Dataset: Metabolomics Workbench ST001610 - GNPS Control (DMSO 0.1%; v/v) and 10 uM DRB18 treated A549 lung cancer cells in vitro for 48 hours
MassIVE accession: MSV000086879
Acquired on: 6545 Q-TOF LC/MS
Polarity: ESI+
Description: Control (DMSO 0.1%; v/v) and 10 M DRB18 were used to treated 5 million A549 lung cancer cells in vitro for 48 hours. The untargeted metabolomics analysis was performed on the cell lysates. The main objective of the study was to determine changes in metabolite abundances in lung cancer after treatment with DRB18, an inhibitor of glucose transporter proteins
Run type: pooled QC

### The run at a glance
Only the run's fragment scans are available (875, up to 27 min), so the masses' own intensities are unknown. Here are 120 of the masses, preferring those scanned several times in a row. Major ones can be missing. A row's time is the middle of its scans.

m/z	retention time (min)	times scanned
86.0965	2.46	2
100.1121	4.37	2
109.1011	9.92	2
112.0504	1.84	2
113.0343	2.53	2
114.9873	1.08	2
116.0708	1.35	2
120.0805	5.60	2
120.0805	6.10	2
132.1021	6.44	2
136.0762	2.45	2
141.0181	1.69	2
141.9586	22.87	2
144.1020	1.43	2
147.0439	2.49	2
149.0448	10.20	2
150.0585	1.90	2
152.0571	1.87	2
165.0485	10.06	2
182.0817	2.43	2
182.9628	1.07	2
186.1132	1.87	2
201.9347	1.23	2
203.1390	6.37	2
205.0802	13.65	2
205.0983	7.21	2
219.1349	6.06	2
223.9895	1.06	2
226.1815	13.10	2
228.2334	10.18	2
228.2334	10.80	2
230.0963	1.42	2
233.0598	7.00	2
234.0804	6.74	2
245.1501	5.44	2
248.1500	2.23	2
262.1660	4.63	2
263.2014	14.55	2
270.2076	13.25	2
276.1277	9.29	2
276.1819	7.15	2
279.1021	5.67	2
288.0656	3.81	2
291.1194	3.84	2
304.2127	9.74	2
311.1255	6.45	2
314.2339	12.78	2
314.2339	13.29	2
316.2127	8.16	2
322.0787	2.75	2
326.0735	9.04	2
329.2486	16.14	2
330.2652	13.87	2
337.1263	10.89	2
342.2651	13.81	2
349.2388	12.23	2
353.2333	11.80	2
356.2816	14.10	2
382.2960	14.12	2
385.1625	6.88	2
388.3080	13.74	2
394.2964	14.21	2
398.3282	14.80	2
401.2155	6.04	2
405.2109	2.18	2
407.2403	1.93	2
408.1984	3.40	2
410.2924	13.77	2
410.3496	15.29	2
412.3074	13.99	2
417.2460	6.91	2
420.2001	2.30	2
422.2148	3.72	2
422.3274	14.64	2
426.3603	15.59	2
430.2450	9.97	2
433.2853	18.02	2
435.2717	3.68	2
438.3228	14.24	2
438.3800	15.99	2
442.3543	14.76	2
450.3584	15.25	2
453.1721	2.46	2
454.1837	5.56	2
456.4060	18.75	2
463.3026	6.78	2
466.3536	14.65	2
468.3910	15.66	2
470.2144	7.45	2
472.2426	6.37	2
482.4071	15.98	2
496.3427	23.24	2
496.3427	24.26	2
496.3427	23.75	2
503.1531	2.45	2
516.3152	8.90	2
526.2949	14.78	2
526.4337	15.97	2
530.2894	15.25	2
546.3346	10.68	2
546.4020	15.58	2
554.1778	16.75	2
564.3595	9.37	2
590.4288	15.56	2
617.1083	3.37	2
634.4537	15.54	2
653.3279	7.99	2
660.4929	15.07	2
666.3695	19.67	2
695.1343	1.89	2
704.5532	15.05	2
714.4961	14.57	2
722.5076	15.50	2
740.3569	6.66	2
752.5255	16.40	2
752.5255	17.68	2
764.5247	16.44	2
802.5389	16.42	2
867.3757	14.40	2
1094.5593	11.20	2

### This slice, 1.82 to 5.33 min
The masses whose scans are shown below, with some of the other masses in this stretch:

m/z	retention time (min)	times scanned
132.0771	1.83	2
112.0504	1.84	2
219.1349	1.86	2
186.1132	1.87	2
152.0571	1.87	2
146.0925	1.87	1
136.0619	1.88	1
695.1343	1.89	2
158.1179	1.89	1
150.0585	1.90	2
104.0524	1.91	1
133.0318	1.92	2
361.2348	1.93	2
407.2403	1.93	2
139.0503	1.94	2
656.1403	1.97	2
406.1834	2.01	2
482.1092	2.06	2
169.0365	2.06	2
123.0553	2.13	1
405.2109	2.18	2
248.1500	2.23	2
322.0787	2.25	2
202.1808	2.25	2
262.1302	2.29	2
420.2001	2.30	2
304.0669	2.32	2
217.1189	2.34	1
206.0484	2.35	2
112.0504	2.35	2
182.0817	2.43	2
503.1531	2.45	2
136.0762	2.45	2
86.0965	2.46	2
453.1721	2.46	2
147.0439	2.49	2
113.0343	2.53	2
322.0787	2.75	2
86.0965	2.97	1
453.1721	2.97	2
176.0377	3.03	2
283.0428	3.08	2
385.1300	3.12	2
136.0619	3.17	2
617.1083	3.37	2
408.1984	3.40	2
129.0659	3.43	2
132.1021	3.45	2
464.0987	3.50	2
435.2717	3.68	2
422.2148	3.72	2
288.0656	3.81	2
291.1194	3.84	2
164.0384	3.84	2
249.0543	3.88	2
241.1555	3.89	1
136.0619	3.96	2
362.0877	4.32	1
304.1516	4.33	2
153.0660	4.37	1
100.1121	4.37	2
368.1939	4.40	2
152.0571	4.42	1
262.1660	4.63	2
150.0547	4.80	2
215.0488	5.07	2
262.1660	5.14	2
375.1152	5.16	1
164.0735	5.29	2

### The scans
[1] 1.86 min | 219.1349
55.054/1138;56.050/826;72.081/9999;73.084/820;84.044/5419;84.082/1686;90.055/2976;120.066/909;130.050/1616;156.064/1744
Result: Ion C9H19N2O4+, likely [M+H]+ of C9H18N2O4; structure open.
Candidates for C9H18N2O4 [M+H]+, with the chance of each: 25% valylthreonine, CC(C)C(N)C(=O)NC(C(=O)O)C(C)O; 75% other
Peaks: 55.054 C4H7+; 56.050 C3H6N+; 72.081 C4H10N+; 84.044 C4H6NO+; 84.082 C5H10N+; 90.055 C3H8NO2+; 120.066 C4H10NO3+ (loss of C5H9NO); 130.050 C5H8NO3+ (loss of C4H11NO)

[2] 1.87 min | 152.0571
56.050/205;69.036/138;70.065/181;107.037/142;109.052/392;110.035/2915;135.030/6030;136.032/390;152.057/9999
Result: Ion formula C5H6N5O+; adduct and structure open.
Peaks: 110.035 C4H4N3O+ (loss of CH2N2); 135.030 C5H3N4O+ (loss of NH3); 152.057 precursor

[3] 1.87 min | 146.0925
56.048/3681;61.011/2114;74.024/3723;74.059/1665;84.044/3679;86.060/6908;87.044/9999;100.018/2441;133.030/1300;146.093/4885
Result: Ion C5H12N3O2+, likely [M+H]+ of C5H11N3O2; structure open. Class: Carboxylic acids and derivatives.
Candidates for C5H11N3O2 [M+H]+, with the chance of each: 38% 4-guanidinobutanoic acid, NC(N)=NCCCC(=O)O; 3% 4-(hydrazinylmethylideneamino)butanoic acid, NN=CNCCCC(=O)O; 59% other
Peaks: 74.024 C2H4NO2+ (loss of C3H8N2); 74.059 C3H8NO+ (loss of C2H4N2O); 84.044 C4H6NO+ (loss of CH6N2O); 86.060 C4H8NO+ (loss of CH4N2O); 87.044 C4H7O2+ (loss of CH5N3); 146.093 precursor

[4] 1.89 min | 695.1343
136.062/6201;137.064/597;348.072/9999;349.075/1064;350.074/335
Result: Ion formula C20H29N10O14P2+; adduct and structure open.
Peaks: 136.062 C5H6N5+

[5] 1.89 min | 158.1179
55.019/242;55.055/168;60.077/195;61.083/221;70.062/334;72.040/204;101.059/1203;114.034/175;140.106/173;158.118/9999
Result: Ion formula C8H16NO2+; adduct and structure open.
Peaks: 55.019 C3H3O+; 55.055 C4H7+; 101.059 C5H9O2+ (loss of C3H7N); 158.118 precursor

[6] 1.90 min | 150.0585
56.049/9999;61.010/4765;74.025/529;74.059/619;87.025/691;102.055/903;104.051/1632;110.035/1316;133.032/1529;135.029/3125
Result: C5H11NO2S, seen as [M+H]+; assigned to Methionine, CSCCC(N)C(=O)O. Class: Carboxylic acids and derivatives.
Candidates for C5H11NO2S [M+H]+, with the chance of each: 94% Methionine, CSCCC(N)C(=O)O; 6% other
Peaks: 56.049 C3H6N+ (loss of C2H6O2S); 61.010 C2H5S+ (loss of C3H7NO2); 74.059 C3H8NO+ (loss of C2H4OS); 87.025 C4H7S+ (loss of CH5NO2); 102.055 C4H8NO2+ (loss of CH4S); 133.032 C5H9O2S+ (loss of NH3)

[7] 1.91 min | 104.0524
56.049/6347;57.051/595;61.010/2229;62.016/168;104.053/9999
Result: Ion formula C4H10NS+; adduct and structure open. Possibly formed in the source.
Peaks: 56.049 C3H6N+ (loss of CH4S); 61.010 C2H5S+ (loss of C2H5N); 104.053 precursor

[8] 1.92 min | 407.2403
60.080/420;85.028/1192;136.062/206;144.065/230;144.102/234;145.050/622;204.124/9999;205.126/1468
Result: Ion formula C18H35N2O8+; adduct and structure open.
Peaks: 60.080 C3H10N+; 85.028 C4H5O2+; 145.050 C6H9O4+; 204.124 C9H18NO4+

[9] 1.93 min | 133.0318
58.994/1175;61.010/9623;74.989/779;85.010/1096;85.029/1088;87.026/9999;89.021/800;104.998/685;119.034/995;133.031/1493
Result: Appears at about the same time as scan 6, and the two masses fit one molecule, C5H11NO2S, as [M+H]+ there and [M+H-NH3]+ here. So this ion is probably C5H9O2S+.
Candidates for C5H8O2S [M+H]+, with the chance of each: 42% 3-methylsulfanyloxolan-2-one, CSC1CCOC1=O; 58% other
Peaks: 58.994 C2H3S+ (loss of C3H6O2); 61.010 C2H5S+ (loss of C3H4O2); 85.010 C4H5S+ (loss of CH4O2); 85.029 C4H5O2+ (loss of CH4S); 87.026 C4H7S+ (loss of CH2O2); 133.031 precursor

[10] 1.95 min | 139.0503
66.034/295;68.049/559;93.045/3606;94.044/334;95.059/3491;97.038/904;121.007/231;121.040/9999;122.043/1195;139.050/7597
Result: C6H6N2O2, seen as [M+H]+. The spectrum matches Urocanic acid, O=C(O)C=Cc1c[nH]cn1 (MSI level 2).
Peaks: 66.034 C4H4N+ (loss of C2H3NO2); 93.045 C5H5N2+ (loss of CH2O2); 95.059 C5H7N2+ (loss of CO2); 121.040 C6H5N2O+ (loss of H2O); 139.050 precursor

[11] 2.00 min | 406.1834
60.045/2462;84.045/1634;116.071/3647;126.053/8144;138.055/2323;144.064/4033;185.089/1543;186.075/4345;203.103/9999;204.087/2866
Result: Ion C16H28N3O9+, likely [M+H]+ of C16H27N3O9; structure open.
Candidates for C16H27N3O9 [M+H]+, with the chance of each: 21% CC(=O)NC1C(OCC(N)C(=O)N2CCCC2C(=O)O)OC(CO)C(O)C1O (in silico); 79% other
Peaks: 60.045 C2H6NO+; 84.045 C4H6NO+; 116.071 C5H10NO2+; 138.055 C7H8NO2+; 203.103 C8H15N2O4+; 204.087 C8H14NO5+

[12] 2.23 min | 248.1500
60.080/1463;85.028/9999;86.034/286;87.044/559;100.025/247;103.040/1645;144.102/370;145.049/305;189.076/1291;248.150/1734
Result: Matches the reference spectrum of CAR 4:0;O: C11H21NO5, ion [M+H]+. Only the carbons, unsaturation and extra oxygens of the chain are known.
Peaks: 60.080 C3H10N+; 85.028 C4H5O2+; 144.102 C7H14NO2+; 189.076 C8H13O5+ (loss of C3H9N); 248.150 precursor

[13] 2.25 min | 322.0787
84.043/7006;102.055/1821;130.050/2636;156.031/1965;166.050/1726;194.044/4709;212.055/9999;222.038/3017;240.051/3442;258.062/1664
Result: Ion C11H16NO10+, likely [M+H]+ of C11H15NO10; structure open.
Peaks: 102.055 C4H8NO2+; 130.050 C5H8NO3+; 166.050 C8H8NO3+; 194.044 C9H8NO4+; 212.055 C9H10NO5+; 240.051 C10H10NO6+; 258.062 C10H12NO7+ (loss of CH2O2 + H2O)

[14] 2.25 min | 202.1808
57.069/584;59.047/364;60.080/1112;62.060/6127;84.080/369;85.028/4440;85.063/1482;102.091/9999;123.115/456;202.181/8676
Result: Level 3: C11H23NO2 | [M+H]+ | 4-Hydroxy-1-(2-hydroxyethyl)-2,2,6,6-tetramethylpiperidine or isomer | CC1(C)CC(O)CC(C)(C)N1CCO.
Peaks: 57.069 C4H9+; 62.060 C2H8NO+; 84.080 C5H10N+; 102.091 C5H12NO+; 202.181 precursor

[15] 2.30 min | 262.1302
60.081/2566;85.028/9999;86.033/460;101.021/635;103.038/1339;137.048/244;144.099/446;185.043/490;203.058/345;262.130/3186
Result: [M+H]+ of CAR 4:1;O2, C11H19NO6; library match, given at the level the spectrum supports.
Peaks: 60.081 C3H10N+; 85.028 C4H5O2+; 103.038 C4H7O3+; 262.130 precursor

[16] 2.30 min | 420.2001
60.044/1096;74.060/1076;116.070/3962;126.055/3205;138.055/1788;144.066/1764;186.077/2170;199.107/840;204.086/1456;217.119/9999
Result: Ion C17H30N3O9+, likely [M+H]+ of C17H29N3O9; structure open.
Candidates for C17H29N3O9 [M+H]+, with the chance of each: 20% CC(=O)NC1C(OC(C)C(N)C(=O)N2CCCC2C(=O)O)OC(CO)C(O)C1O (in silico); 80% other
Peaks: 60.044 C2H6NO+; 74.060 C3H8NO+; 116.070 C5H10NO2+; 126.055 C6H8NO2+; 138.055 C7H8NO2+; 144.066 C6H10NO3+; 186.077 C8H12NO4+; 199.107 C9H15N2O3+; 204.086 C8H14NO5+; 217.119 C9H17N2O4+

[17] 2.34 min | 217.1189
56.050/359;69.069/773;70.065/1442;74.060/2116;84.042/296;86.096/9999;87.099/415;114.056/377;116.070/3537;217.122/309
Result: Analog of Threonylleucine (CC(C)CC(NC(=O)C(N)C(C)O)C(=O)O); mass difference -16.0313, -CH4. That gives C9H16N2O4 ([M+H]+). The scaffold is a hypothesis.
Peaks: 56.050 C3H6N+; 69.069 C5H9+; 70.065 C4H8N+; 74.060 C3H8NO+; 86.096 C5H12N+; 114.056 C5H8NO2+; 116.070 C5H10NO2+

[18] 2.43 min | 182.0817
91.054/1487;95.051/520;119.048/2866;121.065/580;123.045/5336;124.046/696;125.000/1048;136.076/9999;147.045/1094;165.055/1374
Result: Tyrosine, C9H11NO3, [M+H]+, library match (level 2). SMILES c1cc(CC(N)C(=O)O)ccc1O.
Peaks: 91.054 C7H7+ (loss of C2H5NO3); 119.048 C8H7O+ (loss of CH5NO2); 123.045 C7H7O2+ (loss of C2H5NO); 136.076 C8H10NO+ (loss of CH2O2); 147.045 C9H7O2+ (loss of H2O + NH3); 165.055 C9H9O3+ (loss of NH3)

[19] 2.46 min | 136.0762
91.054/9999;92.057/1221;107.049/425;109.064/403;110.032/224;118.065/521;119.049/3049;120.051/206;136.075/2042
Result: Ion formula C8H10NO+; adduct and structure open. Possibly formed in the source.
Peaks: 91.054 C7H7+ (loss of CH3NO); 107.049 C7H7O+ (loss of CH3N); 109.064 C7H9O+ (loss of HCN); 118.065 C8H8N+ (loss of H2O); 119.049 C8H7O+ (loss of NH3); 136.075 precursor

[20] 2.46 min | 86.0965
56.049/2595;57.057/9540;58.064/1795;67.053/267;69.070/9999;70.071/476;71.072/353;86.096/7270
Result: Ion formula C5H12N+; adduct and structure open.
Peaks: 56.049 C3H6N+ (loss of C2H6); 58.064 C3H8N+ (loss of C2H4); 69.070 C5H9+ (loss of NH3); 86.096 precursor

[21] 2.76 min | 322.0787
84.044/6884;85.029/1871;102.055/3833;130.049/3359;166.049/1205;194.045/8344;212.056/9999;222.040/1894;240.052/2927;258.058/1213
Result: Ion C11H16NO10+, likely [M+H]+ of C11H15NO10; structure open.
Peaks: 84.044 C4H6NO+; 85.029 C4H5O2+; 102.055 C4H8NO2+; 130.049 C5H8NO3+; 166.049 C8H8NO3+; 194.045 C9H8NO4+; 212.056 C9H10NO5+; 222.040 C10H8NO5+; 240.052 C10H10NO6+

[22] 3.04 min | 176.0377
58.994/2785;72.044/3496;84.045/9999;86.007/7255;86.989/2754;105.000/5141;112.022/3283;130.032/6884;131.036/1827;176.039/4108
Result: Ion formula C6H10NO3S+; adduct and structure open.
Peaks: 58.994 C2H3S+; 72.044 C3H6NO+; 84.045 C4H6NO+ (loss of C2H4O2S); 86.007 C3H4NS+ (loss of C3H6O3); 86.989 C3H3OS+ (loss of C3H7NO2); 105.000 C3H5O2S+ (loss of C3H5NO); 112.022 C5H6NS+ (loss of CH2O2 + H2O); 130.032 C5H8NOS+ (loss of CH2O2); 176.039 precursor

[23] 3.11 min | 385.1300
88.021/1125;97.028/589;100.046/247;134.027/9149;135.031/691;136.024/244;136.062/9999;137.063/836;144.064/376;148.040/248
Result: Neutral formula C14H20N6O5S ([M+H]+); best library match S-adenosylhomocysteine, SMILES Nc1ncnc2c1ncn2C1OC(CSCCC(N)C(=O)O)C(O)C1O.
Peaks: 88.021 C3H6NS+; 97.028 C5H5O2+; 134.027 C4H8NO2S+ from *SCCC(N)C(=O)O; 136.062 C5H6N5+ protonated adenine

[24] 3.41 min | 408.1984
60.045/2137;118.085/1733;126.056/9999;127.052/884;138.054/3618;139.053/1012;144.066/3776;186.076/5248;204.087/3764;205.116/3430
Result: Ion C16H30N3O9+, likely [M+H]+ of C16H29N3O9; structure open. Class: Organooxygen compounds.
Candidates for C16H29N3O9 [M+H]+, with the chance of each: 20% CC(=O)NC1C(OCC(N)C(=O)NC(C(=O)O)C(C)C)OC(CO)C(O)C1O (in silico); 80% other
Peaks: 60.045 C2H6NO+; 126.056 C6H8NO2+; 138.054 C7H8NO2+; 144.066 C6H10NO3+; 186.076 C8H12NO4+; 204.087 C8H14NO5+

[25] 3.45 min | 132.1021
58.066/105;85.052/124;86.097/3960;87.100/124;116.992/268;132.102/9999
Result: Ion C6H14NO2+, likely [M+H]+ of C6H13NO2; structure open.
Candidates for C6H13NO2 [M+H]+, with the chance of each: 7% 2-(propylamino)propanoic acid, CCCNC(C)C(=O)O; 7% Leucine, CC(C)CC(N)C(=O)O; 86% other
Peaks: 86.097 C5H12N+ (loss of CH2O2); 132.102 precursor

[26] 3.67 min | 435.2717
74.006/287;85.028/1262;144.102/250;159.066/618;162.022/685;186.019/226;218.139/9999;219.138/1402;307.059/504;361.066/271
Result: Ion formula C20H39N2O8+; adduct and structure open.
Peaks: 85.028 C4H5O2+; 218.139 C10H20NO4+; 219.138 C14H19O2+

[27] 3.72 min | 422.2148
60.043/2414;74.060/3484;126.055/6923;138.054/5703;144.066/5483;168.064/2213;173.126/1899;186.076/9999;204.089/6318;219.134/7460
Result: Ion C17H32N3O9+, likely [M+H]+ of C17H31N3O9; structure open.
Candidates for C17H31N3O9 [M+H]+, with the chance of each: 17% CC(=O)NC1C(OC(C)C(N)C(=O)NC(C(=O)O)C(C)C)OC(CO)C(O)C1O (in silico); 83% other
Peaks: 60.043 C2H6NO+; 74.060 C3H8NO+; 126.055 C6H8NO2+; 138.054 C7H8NO2+; 144.066 C6H10NO3+; 186.076 C8H12NO4+; 204.089 C11H12N2O2+•; 219.134 C9H19N2O4+

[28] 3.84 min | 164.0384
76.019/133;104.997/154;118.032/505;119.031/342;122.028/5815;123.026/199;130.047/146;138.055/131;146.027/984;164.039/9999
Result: Putatively N-acetyl-l-cysteine (C5H9NO3S, [M+H]+): C(C)(O)=NC(CS)C(=O)O.
Peaks: 118.032 C4H8NOS+ (loss of CH2O2); 122.028 C3H8NO2S+ (loss of C2H2O); 146.027 C5H8NO2S+ (loss of H2O); 164.039 precursor

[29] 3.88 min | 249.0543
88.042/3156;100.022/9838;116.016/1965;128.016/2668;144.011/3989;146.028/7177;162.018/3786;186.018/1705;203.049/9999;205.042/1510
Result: Ion C8H13N2O5S+, likely [M+H]+ of C8H12N2O5S; structure open.
Candidates for C8H12N2O5S [M+H]+, with the chance of each: 17% CC1(C(=O)O)NC(C(=O)NCC(=O)O)CS1 (in silico); 3% O=C(O)CNC(=O)C1CSCC(C(=O)O)N1 (in silico); 80% other
Peaks: 100.022 C4H6NS+; 116.016 C4H6NOS+; 128.016 C5H6NOS+; 144.011 C5H6NO2S+; 203.049 C7H11N2O3S+ (loss of CH2O2)

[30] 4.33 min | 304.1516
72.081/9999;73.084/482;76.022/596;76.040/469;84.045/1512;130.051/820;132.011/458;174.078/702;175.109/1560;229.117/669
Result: Ion C12H22N3O6+, likely [M+H]+ of C12H21N3O6; structure open.
Candidates for C12H21N3O6 [M+H]+, with the chance of each: 11% gamma-Glu-Val-Gly, CC(C)C(NC(=O)CCC(N)C(=O)O)C(=O)NCC(=O)O; 89% other
Peaks: 72.081 C4H10N+; 76.040 C2H6NO2+; 84.045 C4H6NO+; 130.051 C5H8NO3+; 175.109 C7H15N2O3+; 229.117 C10H17N2O4+ (loss of C2H5NO2)

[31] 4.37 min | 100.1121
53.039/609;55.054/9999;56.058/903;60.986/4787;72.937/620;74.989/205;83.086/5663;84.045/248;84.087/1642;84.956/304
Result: Ion formula C6H14N+; adduct and structure open.
Peaks: 53.039 C4H5+; 55.054 C4H7+ (loss of C2H7N); 83.086 C6H11+ (loss of NH3)

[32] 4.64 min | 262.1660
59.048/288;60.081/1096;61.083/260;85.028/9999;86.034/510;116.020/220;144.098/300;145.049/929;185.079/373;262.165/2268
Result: CAR 5:0;O, C12H23NO5, [M+H]+; acylcarnitine by its class-specific fragments.
Peaks: 60.081 C3H10N+; 85.028 C4H5O2+; 145.049 C6H9O4+; 262.165 precursor

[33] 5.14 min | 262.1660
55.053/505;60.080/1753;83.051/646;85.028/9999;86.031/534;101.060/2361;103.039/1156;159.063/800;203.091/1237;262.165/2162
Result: Fragments are those of a acylcarnitine. Mass fits CAR 5:0;O, C12H23NO5, as [M+H]+.
Peaks: 55.053 C4H7+; 60.080 C3H10N+; 85.028 C4H5O2+; 101.060 C5H9O2+; 103.039 C4H7O3+; 203.091 C9H15O5+ (loss of C3H9N); 262.165 precursor

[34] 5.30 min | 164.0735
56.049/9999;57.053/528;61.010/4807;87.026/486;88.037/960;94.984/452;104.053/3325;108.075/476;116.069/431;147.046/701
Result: Level 3: C6H13NO2S | [M+H]+ | Methionine methyl ester or isomer | COC(=O)C(N)CCSC.
Peaks: 56.049 C3H6N+; 61.010 C2H5S+; 87.026 C4H7S+ (loss of C2H7NO2); 104.053 C4H10NS+ (loss of C2H4O2)

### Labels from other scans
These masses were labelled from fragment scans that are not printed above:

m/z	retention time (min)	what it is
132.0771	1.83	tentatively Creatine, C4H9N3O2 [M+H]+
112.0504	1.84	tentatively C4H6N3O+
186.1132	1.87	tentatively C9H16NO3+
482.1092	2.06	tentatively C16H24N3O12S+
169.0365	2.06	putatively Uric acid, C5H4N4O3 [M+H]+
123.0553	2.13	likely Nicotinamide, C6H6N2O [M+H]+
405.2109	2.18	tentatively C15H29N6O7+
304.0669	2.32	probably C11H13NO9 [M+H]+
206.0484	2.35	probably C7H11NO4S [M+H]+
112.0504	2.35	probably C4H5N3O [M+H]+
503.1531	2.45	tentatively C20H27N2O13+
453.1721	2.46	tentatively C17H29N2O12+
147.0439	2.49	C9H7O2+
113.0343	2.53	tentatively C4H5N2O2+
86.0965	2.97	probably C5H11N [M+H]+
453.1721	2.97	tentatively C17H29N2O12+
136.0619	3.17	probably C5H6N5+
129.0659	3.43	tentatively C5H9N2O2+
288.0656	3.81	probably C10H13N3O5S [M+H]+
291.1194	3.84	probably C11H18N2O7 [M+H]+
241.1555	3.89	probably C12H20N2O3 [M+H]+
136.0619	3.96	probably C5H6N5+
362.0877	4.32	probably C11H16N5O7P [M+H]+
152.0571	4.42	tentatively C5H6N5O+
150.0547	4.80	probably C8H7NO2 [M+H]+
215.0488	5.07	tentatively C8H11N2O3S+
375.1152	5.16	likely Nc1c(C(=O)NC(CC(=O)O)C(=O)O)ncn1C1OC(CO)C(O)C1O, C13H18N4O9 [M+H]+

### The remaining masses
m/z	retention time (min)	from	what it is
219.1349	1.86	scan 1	probably C9H18N2O4 [M+H]+
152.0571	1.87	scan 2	C5H6N5O+
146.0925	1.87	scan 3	probably C5H11N3O2 [M+H]+
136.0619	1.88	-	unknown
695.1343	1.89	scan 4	C20H29N10O14P2+
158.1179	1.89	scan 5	C8H16NO2+
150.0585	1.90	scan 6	Methionine, C5H11NO2S [M+H]+
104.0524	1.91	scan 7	C4H10NS+
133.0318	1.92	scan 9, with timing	probably [M+H-NH3]+ of the molecule that gives 150.0585 (Methionine)
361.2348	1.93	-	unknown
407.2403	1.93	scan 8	C18H35N2O8+
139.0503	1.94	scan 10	putatively Urocanic acid, C6H6N2O2 [M+H]+
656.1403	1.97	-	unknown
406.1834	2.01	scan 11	probably C16H27N3O9 [M+H]+
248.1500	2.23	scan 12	putatively CAR 4:0;O, C11H21NO5 [M+H]+
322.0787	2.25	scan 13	probably C11H15NO10 [M+H]+
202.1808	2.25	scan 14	tentatively 4-Hydroxy-1-(2-hydroxyethyl)-2,2,6,6-tetramethylpiperidine or an isomer, C11H23NO2 [M+H]+, usually a lab contaminant
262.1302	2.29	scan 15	putatively CAR 4:1;O2, C11H19NO6 [M+H]+
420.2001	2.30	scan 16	probably C17H29N3O9 [M+H]+
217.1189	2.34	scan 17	probably C9H16N2O4 [M+H]+
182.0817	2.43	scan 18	putatively Tyrosine, C9H11NO3 [M+H]+
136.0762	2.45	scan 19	C8H10NO+
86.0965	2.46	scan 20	C5H12N+
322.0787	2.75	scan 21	probably C11H15NO10 [M+H]+
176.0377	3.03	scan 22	C6H10NO3S+
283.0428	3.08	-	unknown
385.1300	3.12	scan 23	putatively S-adenosylhomocysteine, C14H20N6O5S [M+H]+
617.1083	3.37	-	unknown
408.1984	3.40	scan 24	probably C16H29N3O9 [M+H]+
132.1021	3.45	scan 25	probably C6H13NO2 [M+H]+
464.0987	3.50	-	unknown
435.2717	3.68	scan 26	C20H39N2O8+
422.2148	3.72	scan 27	probably C17H31N3O9 [M+H]+
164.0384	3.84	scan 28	putatively N-acetyl-l-cysteine, C5H9NO3S [M+H]+
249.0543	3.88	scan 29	probably C8H12N2O5S [M+H]+
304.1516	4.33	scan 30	probably C12H21N3O6 [M+H]+
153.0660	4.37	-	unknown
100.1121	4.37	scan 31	C6H14N+
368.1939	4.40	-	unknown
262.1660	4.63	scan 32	CAR 5:0;O, C12H23NO5 [M+H]+
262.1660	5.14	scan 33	CAR 5:0;O, C12H23NO5 [M+H]+
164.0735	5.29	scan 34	tentatively Methionine methyl ester or an isomer, C6H13NO2S [M+H]+

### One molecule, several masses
- At 1.90 min, 2 masses probably come from one molecule, Methionine (C5H11NO2S): 150.0585 [M+H]+ and 133.0318 [M+H-NH3]+.